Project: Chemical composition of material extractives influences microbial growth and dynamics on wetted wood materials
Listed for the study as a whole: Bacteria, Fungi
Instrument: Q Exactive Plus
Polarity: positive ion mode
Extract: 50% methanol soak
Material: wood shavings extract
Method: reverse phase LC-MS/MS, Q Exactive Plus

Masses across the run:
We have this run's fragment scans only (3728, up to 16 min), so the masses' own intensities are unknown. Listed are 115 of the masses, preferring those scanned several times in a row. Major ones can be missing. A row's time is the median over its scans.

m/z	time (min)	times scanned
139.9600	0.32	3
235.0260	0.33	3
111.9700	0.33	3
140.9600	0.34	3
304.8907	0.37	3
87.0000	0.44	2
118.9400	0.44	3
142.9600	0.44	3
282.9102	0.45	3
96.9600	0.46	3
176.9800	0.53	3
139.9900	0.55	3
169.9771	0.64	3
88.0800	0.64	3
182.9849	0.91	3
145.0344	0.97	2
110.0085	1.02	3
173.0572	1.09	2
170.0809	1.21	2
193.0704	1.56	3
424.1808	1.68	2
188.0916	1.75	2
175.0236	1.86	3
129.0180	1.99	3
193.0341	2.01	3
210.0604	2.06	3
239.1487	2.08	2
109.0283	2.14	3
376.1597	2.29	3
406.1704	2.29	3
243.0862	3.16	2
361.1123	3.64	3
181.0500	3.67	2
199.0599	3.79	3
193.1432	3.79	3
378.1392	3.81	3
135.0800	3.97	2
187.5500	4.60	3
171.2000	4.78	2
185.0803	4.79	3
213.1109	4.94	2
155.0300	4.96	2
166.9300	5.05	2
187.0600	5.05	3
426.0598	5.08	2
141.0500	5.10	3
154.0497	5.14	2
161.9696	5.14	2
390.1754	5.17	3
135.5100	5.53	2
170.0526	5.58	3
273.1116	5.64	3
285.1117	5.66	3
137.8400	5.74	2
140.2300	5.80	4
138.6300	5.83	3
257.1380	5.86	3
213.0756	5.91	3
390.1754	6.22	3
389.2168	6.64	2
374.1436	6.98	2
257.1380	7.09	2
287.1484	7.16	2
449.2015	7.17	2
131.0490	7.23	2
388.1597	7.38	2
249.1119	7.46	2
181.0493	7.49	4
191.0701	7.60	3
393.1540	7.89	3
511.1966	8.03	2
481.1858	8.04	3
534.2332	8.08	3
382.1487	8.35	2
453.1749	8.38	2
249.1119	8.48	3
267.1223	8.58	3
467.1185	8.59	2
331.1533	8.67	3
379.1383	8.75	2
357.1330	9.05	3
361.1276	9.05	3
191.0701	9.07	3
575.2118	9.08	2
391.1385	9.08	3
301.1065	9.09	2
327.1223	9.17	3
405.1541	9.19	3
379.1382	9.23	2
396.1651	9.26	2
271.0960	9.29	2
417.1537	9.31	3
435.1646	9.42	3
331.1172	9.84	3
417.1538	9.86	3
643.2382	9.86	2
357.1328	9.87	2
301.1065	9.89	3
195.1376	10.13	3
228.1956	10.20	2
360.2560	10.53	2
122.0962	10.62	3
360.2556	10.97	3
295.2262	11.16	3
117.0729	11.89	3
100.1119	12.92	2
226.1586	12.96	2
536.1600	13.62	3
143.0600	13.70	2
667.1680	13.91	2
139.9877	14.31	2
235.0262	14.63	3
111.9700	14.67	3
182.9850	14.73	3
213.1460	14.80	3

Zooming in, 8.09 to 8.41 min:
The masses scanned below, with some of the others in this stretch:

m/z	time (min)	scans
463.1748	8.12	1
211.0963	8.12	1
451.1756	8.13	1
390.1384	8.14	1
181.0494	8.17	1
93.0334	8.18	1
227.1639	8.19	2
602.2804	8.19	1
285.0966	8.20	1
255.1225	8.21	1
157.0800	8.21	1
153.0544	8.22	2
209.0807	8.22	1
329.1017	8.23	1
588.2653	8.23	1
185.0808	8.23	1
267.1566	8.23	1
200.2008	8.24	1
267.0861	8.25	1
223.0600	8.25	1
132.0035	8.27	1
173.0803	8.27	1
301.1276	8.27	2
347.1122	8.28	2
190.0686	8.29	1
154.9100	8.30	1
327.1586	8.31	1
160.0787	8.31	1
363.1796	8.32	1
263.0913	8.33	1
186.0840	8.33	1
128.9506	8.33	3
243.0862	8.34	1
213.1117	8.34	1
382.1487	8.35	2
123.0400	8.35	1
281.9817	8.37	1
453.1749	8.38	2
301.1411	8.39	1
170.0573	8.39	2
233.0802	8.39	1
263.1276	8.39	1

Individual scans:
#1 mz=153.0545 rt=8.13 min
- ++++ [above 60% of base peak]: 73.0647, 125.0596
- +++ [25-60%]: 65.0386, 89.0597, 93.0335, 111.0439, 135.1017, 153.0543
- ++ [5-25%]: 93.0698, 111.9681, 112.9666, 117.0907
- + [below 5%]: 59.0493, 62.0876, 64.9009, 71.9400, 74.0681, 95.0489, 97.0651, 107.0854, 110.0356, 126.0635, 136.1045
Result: Tentative: Vanillin (C8H8O3, [M+H]+), COc1cc(C=O)ccc1O, or a close isomer. The isomer 3-Methylsalicylic acid (Cc1cccc(C(=O)O)c1O) fits about as well.
Annotated peaks: m/z 65.0386 C5H5+ loss of C3H4O3; m/z 93.0335 C6H5O+ loss of C2H4O2; m/z 111.0439 C6H7O2+ loss of C2H2O; m/z 125.0596 C7H9O2+ loss of CO; m/z 153.0543 C8H9O3+ (precursor)

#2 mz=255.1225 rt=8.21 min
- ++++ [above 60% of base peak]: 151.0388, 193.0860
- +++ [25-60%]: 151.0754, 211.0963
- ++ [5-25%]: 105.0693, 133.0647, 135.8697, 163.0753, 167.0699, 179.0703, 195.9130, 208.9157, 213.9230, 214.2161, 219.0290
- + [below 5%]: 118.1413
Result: Likely formula C13H18O5 ([M+H]+, ion C13H19O5+). Confidence 0.72.
Candidates for C13H18O5 [M+H]+, with the chance of each: 2-(2-hydroxyethoxy)-2-(4-propan-2-yloxyphenyl)acetic acid, CC(C)Oc1ccc(C(OCCO)C(=O)O)cc1, p=0.04; COCOc1c(C)c(O)c(C(C)=O)c(OC)c1C, p=0.04; 4-methoxy-2-(methoxymethoxy)-3-propylbenzoic acid, CCCc1c(OC)ccc(C(=O)O)c1OCOC, p=0.03; none of these, p=0.89
Annotated peaks: m/z 105.0693 C8H9+; m/z 133.0647 C9H9O+; m/z 151.0388 C8H7O3+; m/z 151.0754 C9H11O2+; m/z 163.0753 C10H11O2+ loss of C3H8O3; m/z 167.0699 C9H11O3+ loss of C4H8O2; m/z 179.0703 C10H11O3+ loss of C3H8O2; m/z 193.0860 C11H13O3+ loss of C2H6O2; m/z 211.0963 C11H15O4+ loss of C2H4O

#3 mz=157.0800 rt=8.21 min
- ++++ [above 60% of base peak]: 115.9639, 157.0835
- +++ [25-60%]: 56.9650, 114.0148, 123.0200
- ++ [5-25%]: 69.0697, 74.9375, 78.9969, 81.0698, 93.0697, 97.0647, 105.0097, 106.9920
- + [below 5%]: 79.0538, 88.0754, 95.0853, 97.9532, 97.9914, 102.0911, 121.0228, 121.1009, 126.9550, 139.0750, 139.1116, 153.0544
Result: Low-mass fragments fit 93.0697 C7H9+, 81.0698 C6H9+, 69.0697 C5H9+. Formula: undetermined. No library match.

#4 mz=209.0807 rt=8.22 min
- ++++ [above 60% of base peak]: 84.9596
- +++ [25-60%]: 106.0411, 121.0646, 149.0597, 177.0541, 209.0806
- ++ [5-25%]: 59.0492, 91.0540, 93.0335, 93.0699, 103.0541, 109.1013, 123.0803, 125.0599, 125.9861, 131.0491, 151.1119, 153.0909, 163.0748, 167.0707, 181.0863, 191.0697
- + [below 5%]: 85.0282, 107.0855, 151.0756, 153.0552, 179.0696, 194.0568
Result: Likely formula C11H12O4 ([M+H]+, ion C11H13O4+). A better scan would help confirm this. Confidence 0.93.
Candidates for C11H12O4 [M+H]+, with the chance of each: Sinapaldehyde, COc1cc(C=CC=O)cc(OC)c1O, p=0.11; none of these, p=0.89
Annotated peaks: m/z 59.0492 C3H7O+; m/z 85.0282 C4H5O2+; m/z 91.0540 C7H7+; m/z 93.0335 C6H5O+; m/z 93.0699 C7H9+; m/z 103.0541 C8H7+; m/z 106.0411 C7H6O+•; m/z 107.0855 C8H11+; m/z 109.1013 C8H13+ loss of C3O4; m/z 121.0646 C8H9O+ loss of C3H4O3; m/z 123.0803 C8H11O+ loss of C3H2O3; m/z 125.0599 C7H9O2+ loss of C4H4O2; m/z 131.0491 C9H7O+ loss of C2H6O3; m/z 149.0597 C9H9O2+ loss of C2H4O2; m/z 151.0756 C9H11O2+ loss of C2H2O2; m/z 153.0552 C8H9O3+ loss of C3H4O; m/z 153.0909 C9H13O2+ loss of C2O2; m/z 163.0748 C10H11O2+ loss of CH2O2; m/z 167.0707 C9H11O3+ loss of C2H2O; m/z 177.0541 C10H9O3+ loss of CH4O; m/z 181.0863 C10H13O3+ loss of CO; m/z 191.0697 C11H11O3+ loss of H2O; m/z 209.0806 C11H13O4+ (precursor)

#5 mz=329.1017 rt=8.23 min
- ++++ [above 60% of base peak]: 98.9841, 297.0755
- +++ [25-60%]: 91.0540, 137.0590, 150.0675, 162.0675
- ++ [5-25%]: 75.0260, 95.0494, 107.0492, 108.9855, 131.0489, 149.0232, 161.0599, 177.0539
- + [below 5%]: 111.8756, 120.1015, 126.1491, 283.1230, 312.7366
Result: Composition C18H17O6+; not identified further. Confidence 0.94.
Annotated peaks: m/z 91.0540 C7H7+; m/z 95.0494 C6H7O+; m/z 107.0492 C7H7O+; m/z 131.0489 C9H7O+; m/z 137.0590 C8H9O2+; m/z 149.0232 C8H5O3+; m/z 150.0675 C9H10O2+•; m/z 161.0599 C10H9O2+; m/z 162.0675 C10H10O2+•; m/z 177.0539 C10H9O3+; m/z 297.0755 C17H13O5+ loss of CH4O

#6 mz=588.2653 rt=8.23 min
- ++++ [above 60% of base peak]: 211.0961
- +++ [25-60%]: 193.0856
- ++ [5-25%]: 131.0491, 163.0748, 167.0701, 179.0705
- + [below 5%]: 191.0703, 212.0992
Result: Tentatively COc1cc(C(O)C(CO)Oc2c(OC)cc(CCCO)cc2OC)ccc1OC1OC(CO)C(O)C(O)C1O or a related isomer (C27H38O13, [M+NH4]+). Confidence 0.51.
Annotated peaks: m/z 131.0491 C9H7O+; m/z 163.0748 C10H11O2+; m/z 167.0701 C9H11O3+; m/z 179.0705 C10H11O3+; m/z 193.0856 C11H13O3+; m/z 211.0961 C11H15O4+

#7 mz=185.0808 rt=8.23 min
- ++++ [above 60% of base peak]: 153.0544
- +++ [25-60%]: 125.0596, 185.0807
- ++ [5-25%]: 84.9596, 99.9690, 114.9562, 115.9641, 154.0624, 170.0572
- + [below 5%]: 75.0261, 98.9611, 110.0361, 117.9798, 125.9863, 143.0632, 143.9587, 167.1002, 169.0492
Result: Likely formula C9H12O4 ([M+H]+, ion C9H13O4+). Confidence 0.97.
Annotated peaks: m/z 125.0596 C7H9O2+ loss of C2H4O2; m/z 153.0544 C8H9O3+ loss of CH4O; m/z 154.0624 C8H10O3+•; m/z 170.0572 C8H10O4+•; m/z 185.0807 C9H13O4+ (precursor)

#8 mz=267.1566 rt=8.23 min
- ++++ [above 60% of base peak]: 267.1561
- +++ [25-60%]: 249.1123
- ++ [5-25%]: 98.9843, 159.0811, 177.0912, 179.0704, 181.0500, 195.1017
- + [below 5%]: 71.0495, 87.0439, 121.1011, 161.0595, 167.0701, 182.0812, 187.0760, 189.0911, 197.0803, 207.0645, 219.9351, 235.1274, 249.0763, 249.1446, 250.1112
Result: Tentative composition C13H24NaO4+. Another ion of the same compound would help confirm this.

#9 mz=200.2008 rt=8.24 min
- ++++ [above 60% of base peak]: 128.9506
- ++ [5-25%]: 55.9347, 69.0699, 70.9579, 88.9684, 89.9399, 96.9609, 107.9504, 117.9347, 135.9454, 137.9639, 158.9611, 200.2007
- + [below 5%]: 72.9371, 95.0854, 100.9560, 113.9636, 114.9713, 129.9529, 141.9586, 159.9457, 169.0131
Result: Tentative composition C12H26NO+. A better scan would help confirm this. Some main peaks are unassigned, so the spectrum may be mixed.

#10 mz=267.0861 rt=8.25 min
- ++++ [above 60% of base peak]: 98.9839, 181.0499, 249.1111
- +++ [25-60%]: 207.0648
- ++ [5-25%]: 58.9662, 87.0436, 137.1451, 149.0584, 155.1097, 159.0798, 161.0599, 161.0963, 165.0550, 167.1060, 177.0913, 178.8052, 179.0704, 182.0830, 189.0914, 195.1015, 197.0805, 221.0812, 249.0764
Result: Tentative composition C13H15O6+. Another ion of the same compound would help confirm this. Confidence 0.90.
Annotated peaks: m/z 87.0436 C4H7O2+; m/z 159.0798 C11H11O+; m/z 161.0599 C10H9O2+; m/z 161.0963 C11H13O+; m/z 165.0550 C9H9O3+; m/z 167.1060 C10H15O2+ loss of C3O4; m/z 177.0913 C11H13O2+ loss of C2H2O4; m/z 179.0704 C10H11O3+ loss of C3H4O3; m/z 181.0499 C9H9O4+ loss of C4H6O2; m/z 189.0914 C12H13O2+ loss of CH2O4; m/z 195.1015 C11H15O3+ loss of C2O3; m/z 197.0805 C10H13O4+ loss of C3H2O2; m/z 207.0648 C11H11O4+ loss of C2H4O2; m/z 221.0812 C12H13O4+ loss of CH2O2; m/z 249.0764 C13H13O5+ loss of H2O

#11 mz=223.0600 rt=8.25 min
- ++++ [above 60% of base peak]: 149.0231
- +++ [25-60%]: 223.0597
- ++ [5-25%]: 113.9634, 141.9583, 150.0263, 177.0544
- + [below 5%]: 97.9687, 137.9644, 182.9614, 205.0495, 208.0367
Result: Likely formula C11H10O5 ([M+H]+, ion C11H11O5+). Confidence 0.94.
Candidates for C11H10O5 [M+H]+, with the chance of each: ethyl 2-(1,3-benzodioxol-5-yl)-2-oxoacetate, CCOC(=O)C(=O)c1ccc2c(c1)OCO2, p=0.05; 2-(2-oxopropoxycarbonyl)benzoic acid, CC(=O)COC(=O)c1ccccc1C(=O)O, p=0.04; 2-(oxiran-2-ylmethoxycarbonyl)benzoic acid, O=C(O)c1ccccc1C(=O)OCC1CO1, p=0.03; none of these, p=0.88
Annotated peaks: m/z 149.0231 C8H5O3+ loss of C3H6O2; m/z 177.0544 C10H9O3+ loss of CH2O2; m/z 223.0597 C11H11O5+ (precursor)

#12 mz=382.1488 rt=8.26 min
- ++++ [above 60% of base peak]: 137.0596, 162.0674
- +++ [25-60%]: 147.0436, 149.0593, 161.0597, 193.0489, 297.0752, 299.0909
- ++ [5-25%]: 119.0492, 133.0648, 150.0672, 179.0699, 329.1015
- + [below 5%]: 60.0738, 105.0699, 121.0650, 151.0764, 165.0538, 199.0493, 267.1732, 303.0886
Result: Tentatively guaiacylglycerol-beta-vanillic acid ether, COc1cc(C(O)C(CO)Oc2ccc(C(=O)O)cc2OC)ccc1O (C18H20O8, [M+NH4]+). Confidence 0.52.
Candidates for C18H20O8 [M+NH4]+, with the chance of each: guaiacylglycerol-beta-vanillic acid ether, COc1cc(C(O)C(CO)Oc2ccc(C(=O)O)cc2OC)ccc1O, p=0.52; COc1cc(C(=O)O)ccc1Oc1ccc(C(O)C(O)CO)cc1OC, p=0.07; none of these, p=0.41
Annotated peaks: m/z 119.0492 C8H7O+; m/z 133.0648 C9H9O+; m/z 137.0596 C8H9O2+; m/z 147.0436 C9H7O2+; m/z 149.0593 C9H9O2+; m/z 150.0672 C9H10O2+•; m/z 161.0597 C10H9O2+; m/z 162.0674 C10H10O2+•; m/z 179.0699 C10H11O3+; m/z 193.0489 C10H9O4+; m/z 297.0752 C17H13O5+; m/z 299.0909 C17H15O5+; m/z 329.1015 C18H17O6+ loss of 2 H2O + NH3

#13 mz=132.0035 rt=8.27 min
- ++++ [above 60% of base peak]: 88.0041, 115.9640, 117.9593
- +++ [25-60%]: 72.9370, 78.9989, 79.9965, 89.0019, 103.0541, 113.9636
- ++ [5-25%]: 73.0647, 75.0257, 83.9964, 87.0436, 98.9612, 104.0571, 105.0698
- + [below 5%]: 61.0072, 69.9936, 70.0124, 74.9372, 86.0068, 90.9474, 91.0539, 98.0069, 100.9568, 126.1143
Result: Formula: undetermined. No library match.

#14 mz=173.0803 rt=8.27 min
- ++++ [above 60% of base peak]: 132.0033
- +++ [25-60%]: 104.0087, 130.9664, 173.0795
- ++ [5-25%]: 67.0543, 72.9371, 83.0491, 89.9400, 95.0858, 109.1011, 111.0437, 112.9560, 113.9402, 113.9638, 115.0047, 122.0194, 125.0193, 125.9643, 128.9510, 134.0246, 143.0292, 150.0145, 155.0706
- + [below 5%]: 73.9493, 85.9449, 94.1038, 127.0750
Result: Tentative composition C8H13O4+. Possibly formed in the source. Some main peaks are unassigned, so the spectrum may be mixed.

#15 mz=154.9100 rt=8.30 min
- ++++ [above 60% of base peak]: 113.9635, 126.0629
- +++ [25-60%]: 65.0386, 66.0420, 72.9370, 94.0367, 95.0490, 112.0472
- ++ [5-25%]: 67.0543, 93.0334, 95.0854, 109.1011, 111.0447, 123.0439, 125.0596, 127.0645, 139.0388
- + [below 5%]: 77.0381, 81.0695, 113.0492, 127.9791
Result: Formula: undetermined. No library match.

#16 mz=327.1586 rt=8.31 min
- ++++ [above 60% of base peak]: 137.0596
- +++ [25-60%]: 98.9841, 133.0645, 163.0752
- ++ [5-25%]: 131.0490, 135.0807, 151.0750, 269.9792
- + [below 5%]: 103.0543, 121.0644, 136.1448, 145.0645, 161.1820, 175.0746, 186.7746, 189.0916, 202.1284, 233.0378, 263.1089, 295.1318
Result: Composition C20H23O4+; not identified further. Confidence 1.00.
Annotated peaks: m/z 121.0644 C8H9O+; m/z 131.0490 C9H7O+; m/z 133.0645 C9H9O+; m/z 135.0807 C9H11O+; m/z 137.0596 C8H9O2+; m/z 151.0750 C9H11O2+; m/z 163.0752 C10H11O2+

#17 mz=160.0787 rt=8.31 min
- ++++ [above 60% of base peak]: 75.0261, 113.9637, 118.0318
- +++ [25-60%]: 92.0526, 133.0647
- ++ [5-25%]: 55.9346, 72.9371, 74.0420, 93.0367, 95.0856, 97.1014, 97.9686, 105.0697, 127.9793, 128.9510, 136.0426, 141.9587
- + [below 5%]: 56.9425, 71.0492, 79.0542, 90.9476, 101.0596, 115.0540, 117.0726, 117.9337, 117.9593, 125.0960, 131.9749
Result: Mass differences fit C3H6 to 118.0318. Low-mass fragments fit 97.1014 C7H13+, 95.0856 C7H11+. Formula: undetermined. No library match.

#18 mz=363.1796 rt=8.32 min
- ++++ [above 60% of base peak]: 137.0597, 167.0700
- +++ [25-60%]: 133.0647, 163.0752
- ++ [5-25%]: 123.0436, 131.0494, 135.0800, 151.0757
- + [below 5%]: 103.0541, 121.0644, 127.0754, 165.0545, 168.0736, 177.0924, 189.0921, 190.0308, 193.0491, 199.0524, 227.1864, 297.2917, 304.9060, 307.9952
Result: Likely formula C20H26O6 ([M+H]+, ion C20H27O6+). Confidence 0.98.
Candidates for C20H26O6 [M+H]+, with the chance of each: Secoisolariciresinol, COc1cc(CC(CO)C(CO)Cc2ccc(O)c(OC)c2)ccc1O, p=0.17; Ligraminol E, COc1cc(CC(CO)Oc2ccc(CCCO)cc2OC)ccc1O, p=0.06; none of these, p=0.77
Annotated peaks: m/z 103.0541 C8H7+; m/z 123.0436 C7H7O2+; m/z 127.0754 C7H11O2+; m/z 131.0494 C9H7O+; m/z 133.0647 C9H9O+; m/z 135.0800 C9H11O+; m/z 137.0597 C8H9O2+; m/z 151.0757 C9H11O2+; m/z 163.0752 C10H11O2+; m/z 167.0700 C9H11O3+; m/z 193.0491 C10H9O4+

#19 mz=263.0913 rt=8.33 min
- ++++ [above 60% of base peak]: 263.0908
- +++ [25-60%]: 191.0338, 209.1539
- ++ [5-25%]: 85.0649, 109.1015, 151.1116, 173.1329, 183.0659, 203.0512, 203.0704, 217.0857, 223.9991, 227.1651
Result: Likely formula C14H14O5 ([M+H]+, ion C14H15O5+). Confidence 0.79. Likely class: Coumarins and derivatives.
Candidates for C14H14O5 [M+H]+, with the chance of each: Khellactone, CC1(C)Oc2ccc3ccc(=O)oc3c2C(O)C1O, p=0.34; CC1(C)Oc2ccc3c(=O)ccoc3c2C(O)C1O, p=0.10; none of these, p=0.56
Annotated peaks: m/z 85.0649 C5H9O+; m/z 183.0659 C9H11O4+ loss of C5H4O; m/z 191.0338 C10H7O4+ loss of C4H8O; m/z 203.0704 C12H11O3+ loss of C2H4O2; m/z 217.0857 C13H13O3+ loss of CH2O2; m/z 263.0908 C14H15O5+ (precursor)

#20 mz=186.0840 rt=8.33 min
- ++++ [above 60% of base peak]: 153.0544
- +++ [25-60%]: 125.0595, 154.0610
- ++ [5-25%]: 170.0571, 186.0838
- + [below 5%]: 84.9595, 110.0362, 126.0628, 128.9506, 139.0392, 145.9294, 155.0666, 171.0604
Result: Likely formula C9H12O4 ([M+H]+, ion C9H13O4+). What was isolated is the M+1 isotope of that ion. Confidence 0.92.

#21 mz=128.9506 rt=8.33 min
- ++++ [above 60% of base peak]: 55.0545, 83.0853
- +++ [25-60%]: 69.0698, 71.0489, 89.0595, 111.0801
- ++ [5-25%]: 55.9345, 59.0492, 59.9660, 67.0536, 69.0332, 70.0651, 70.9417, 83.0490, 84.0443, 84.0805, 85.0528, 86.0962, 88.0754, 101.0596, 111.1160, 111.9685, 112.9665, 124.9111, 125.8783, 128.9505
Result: Formula: undetermined. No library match.

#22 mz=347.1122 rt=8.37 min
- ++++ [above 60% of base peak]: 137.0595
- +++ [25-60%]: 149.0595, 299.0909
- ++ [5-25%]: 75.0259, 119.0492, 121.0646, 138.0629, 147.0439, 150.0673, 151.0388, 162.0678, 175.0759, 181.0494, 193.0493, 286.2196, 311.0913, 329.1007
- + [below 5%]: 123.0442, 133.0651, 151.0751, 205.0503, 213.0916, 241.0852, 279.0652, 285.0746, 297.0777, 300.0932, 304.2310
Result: Elutes with scan 12, and the two masses fit one molecule, C18H20O8, as [M+NH4]+ there and [M+H-H2O]+ here. So this ion is probably C18H19O7+.
Candidates, with the chance of each: guaiacylglycerol-beta-vanillic acid ether, COc1cc(C(O)C(CO)Oc2ccc(C(=O)O)cc2OC)ccc1O as [M+H-H2O]+, p=0.27; COc1cc(C2Oc3cc(C=O)cc(OC)c3OC2CO)ccc1O as [M+H]+, p=0.05; COc1cc(C2Oc3c(OC)cc(C(=O)O)cc3C2CO)ccc1O as [M+H]+, p=0.05; none of these, p=0.63
Annotated peaks: m/z 119.0492 C8H7O+; m/z 121.0646 C8H9O+; m/z 137.0595 C8H9O2+; m/z 147.0439 C9H7O2+; m/z 149.0595 C9H9O2+; m/z 151.0388 C8H7O3+; m/z 175.0759 C11H11O2+; m/z 181.0494 C9H9O4+; m/z 193.0493 C10H9O4+; m/z 299.0909 C17H15O5+ loss of CH4O2; m/z 311.0913 C18H15O5+ loss of 2 H2O; m/z 329.1007 C18H17O6+ loss of H2O

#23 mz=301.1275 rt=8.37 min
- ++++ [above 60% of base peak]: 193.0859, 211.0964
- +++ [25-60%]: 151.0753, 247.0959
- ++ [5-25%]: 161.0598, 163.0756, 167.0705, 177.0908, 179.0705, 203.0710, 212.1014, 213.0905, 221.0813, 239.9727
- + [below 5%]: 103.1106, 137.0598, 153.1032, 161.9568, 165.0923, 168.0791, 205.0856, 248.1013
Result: Likely formula C14H20O7 ([M+H]+, ion C14H21O7+). Confidence 0.93.
Annotated peaks: m/z 137.0598 C8H9O2+; m/z 151.0753 C9H11O2+; m/z 161.0598 C10H9O2+; m/z 163.0756 C10H11O2+; m/z 167.0705 C9H11O3+; m/z 177.0908 C11H13O2+; m/z 179.0705 C10H11O3+; m/z 193.0859 C11H13O3+; m/z 203.0710 C12H11O3+; m/z 205.0856 C12H13O3+; m/z 211.0964 C11H15O4+ loss of C3H6O3; m/z 221.0813 C12H13O4+; m/z 247.0959 C14H15O4+ loss of 3 H2O

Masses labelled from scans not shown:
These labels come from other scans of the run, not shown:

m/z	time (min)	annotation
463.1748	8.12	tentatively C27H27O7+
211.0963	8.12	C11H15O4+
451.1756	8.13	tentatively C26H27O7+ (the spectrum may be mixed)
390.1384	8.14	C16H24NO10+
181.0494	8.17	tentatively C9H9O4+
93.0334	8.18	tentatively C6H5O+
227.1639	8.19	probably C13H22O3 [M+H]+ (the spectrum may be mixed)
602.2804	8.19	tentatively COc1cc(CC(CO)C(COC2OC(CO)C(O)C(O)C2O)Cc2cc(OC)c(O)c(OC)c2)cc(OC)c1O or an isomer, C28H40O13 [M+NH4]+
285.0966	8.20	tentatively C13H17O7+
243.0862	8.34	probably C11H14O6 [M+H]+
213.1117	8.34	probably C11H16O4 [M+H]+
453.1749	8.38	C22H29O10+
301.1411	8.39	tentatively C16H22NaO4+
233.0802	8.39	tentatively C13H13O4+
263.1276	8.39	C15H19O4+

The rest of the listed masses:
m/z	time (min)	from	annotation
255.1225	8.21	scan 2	probably C13H18O5 [M+H]+
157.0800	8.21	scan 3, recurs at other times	unknown (perhaps background, or a peak's tail)
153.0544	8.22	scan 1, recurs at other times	tentatively Vanillin or an isomer, C8H8O3 [M+H]+ (perhaps background, or a peak's tail)
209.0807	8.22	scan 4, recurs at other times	probably C11H12O4 [M+H]+ (perhaps background, or a peak's tail)
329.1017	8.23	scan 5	C18H17O6+
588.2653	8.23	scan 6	tentatively COc1cc(C(O)C(CO)Oc2c(OC)cc(CCCO)cc2OC)ccc1OC1OC(CO)C(O)C(O)C1O or an isomer, C27H38O13 [M+NH4]+
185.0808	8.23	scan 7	probably C9H12O4 [M+H]+
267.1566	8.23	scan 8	tentatively C13H24NaO4+
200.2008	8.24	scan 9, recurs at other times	tentatively C12H26NO+ (the spectrum may be mixed) (perhaps background, or a peak's tail)
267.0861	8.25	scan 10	tentatively C13H15O6+
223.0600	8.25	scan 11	probably C11H10O5 [M+H]+
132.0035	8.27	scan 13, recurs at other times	unknown (perhaps background, or a peak's tail)
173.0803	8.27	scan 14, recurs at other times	tentatively C8H13O4+ (the spectrum may be mixed) (perhaps background, or a peak's tail)
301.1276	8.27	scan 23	probably C14H20O7 [M+H]+
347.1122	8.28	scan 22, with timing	probably [M+H-H2O]+ of the molecule that gives 382.1487 (tentatively guaiacylglycerol-beta-vanillic acid ether)
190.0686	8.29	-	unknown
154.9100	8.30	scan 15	unknown
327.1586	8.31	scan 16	C20H23O4+
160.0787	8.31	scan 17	unknown
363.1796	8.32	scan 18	probably C20H26O6 [M+H]+
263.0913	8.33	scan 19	probably C14H14O5 [M+H]+
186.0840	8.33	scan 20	perhaps an isotope peak of C9H13O4+
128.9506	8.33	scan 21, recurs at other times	unknown (perhaps background, or a peak's tail)
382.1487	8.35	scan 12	tentatively guaiacylglycerol-beta-vanillic acid ether, C18H20O8 [M+NH4]+
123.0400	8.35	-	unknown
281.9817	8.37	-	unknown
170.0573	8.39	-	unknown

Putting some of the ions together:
- At 8.35 min, 2 masses probably come from one molecule, tentatively guaiacylglycerol-beta-vanillic acid ether (C18H20O8): 382.1487 [M+NH4]+ and 347.1122 [M+H-H2O]+.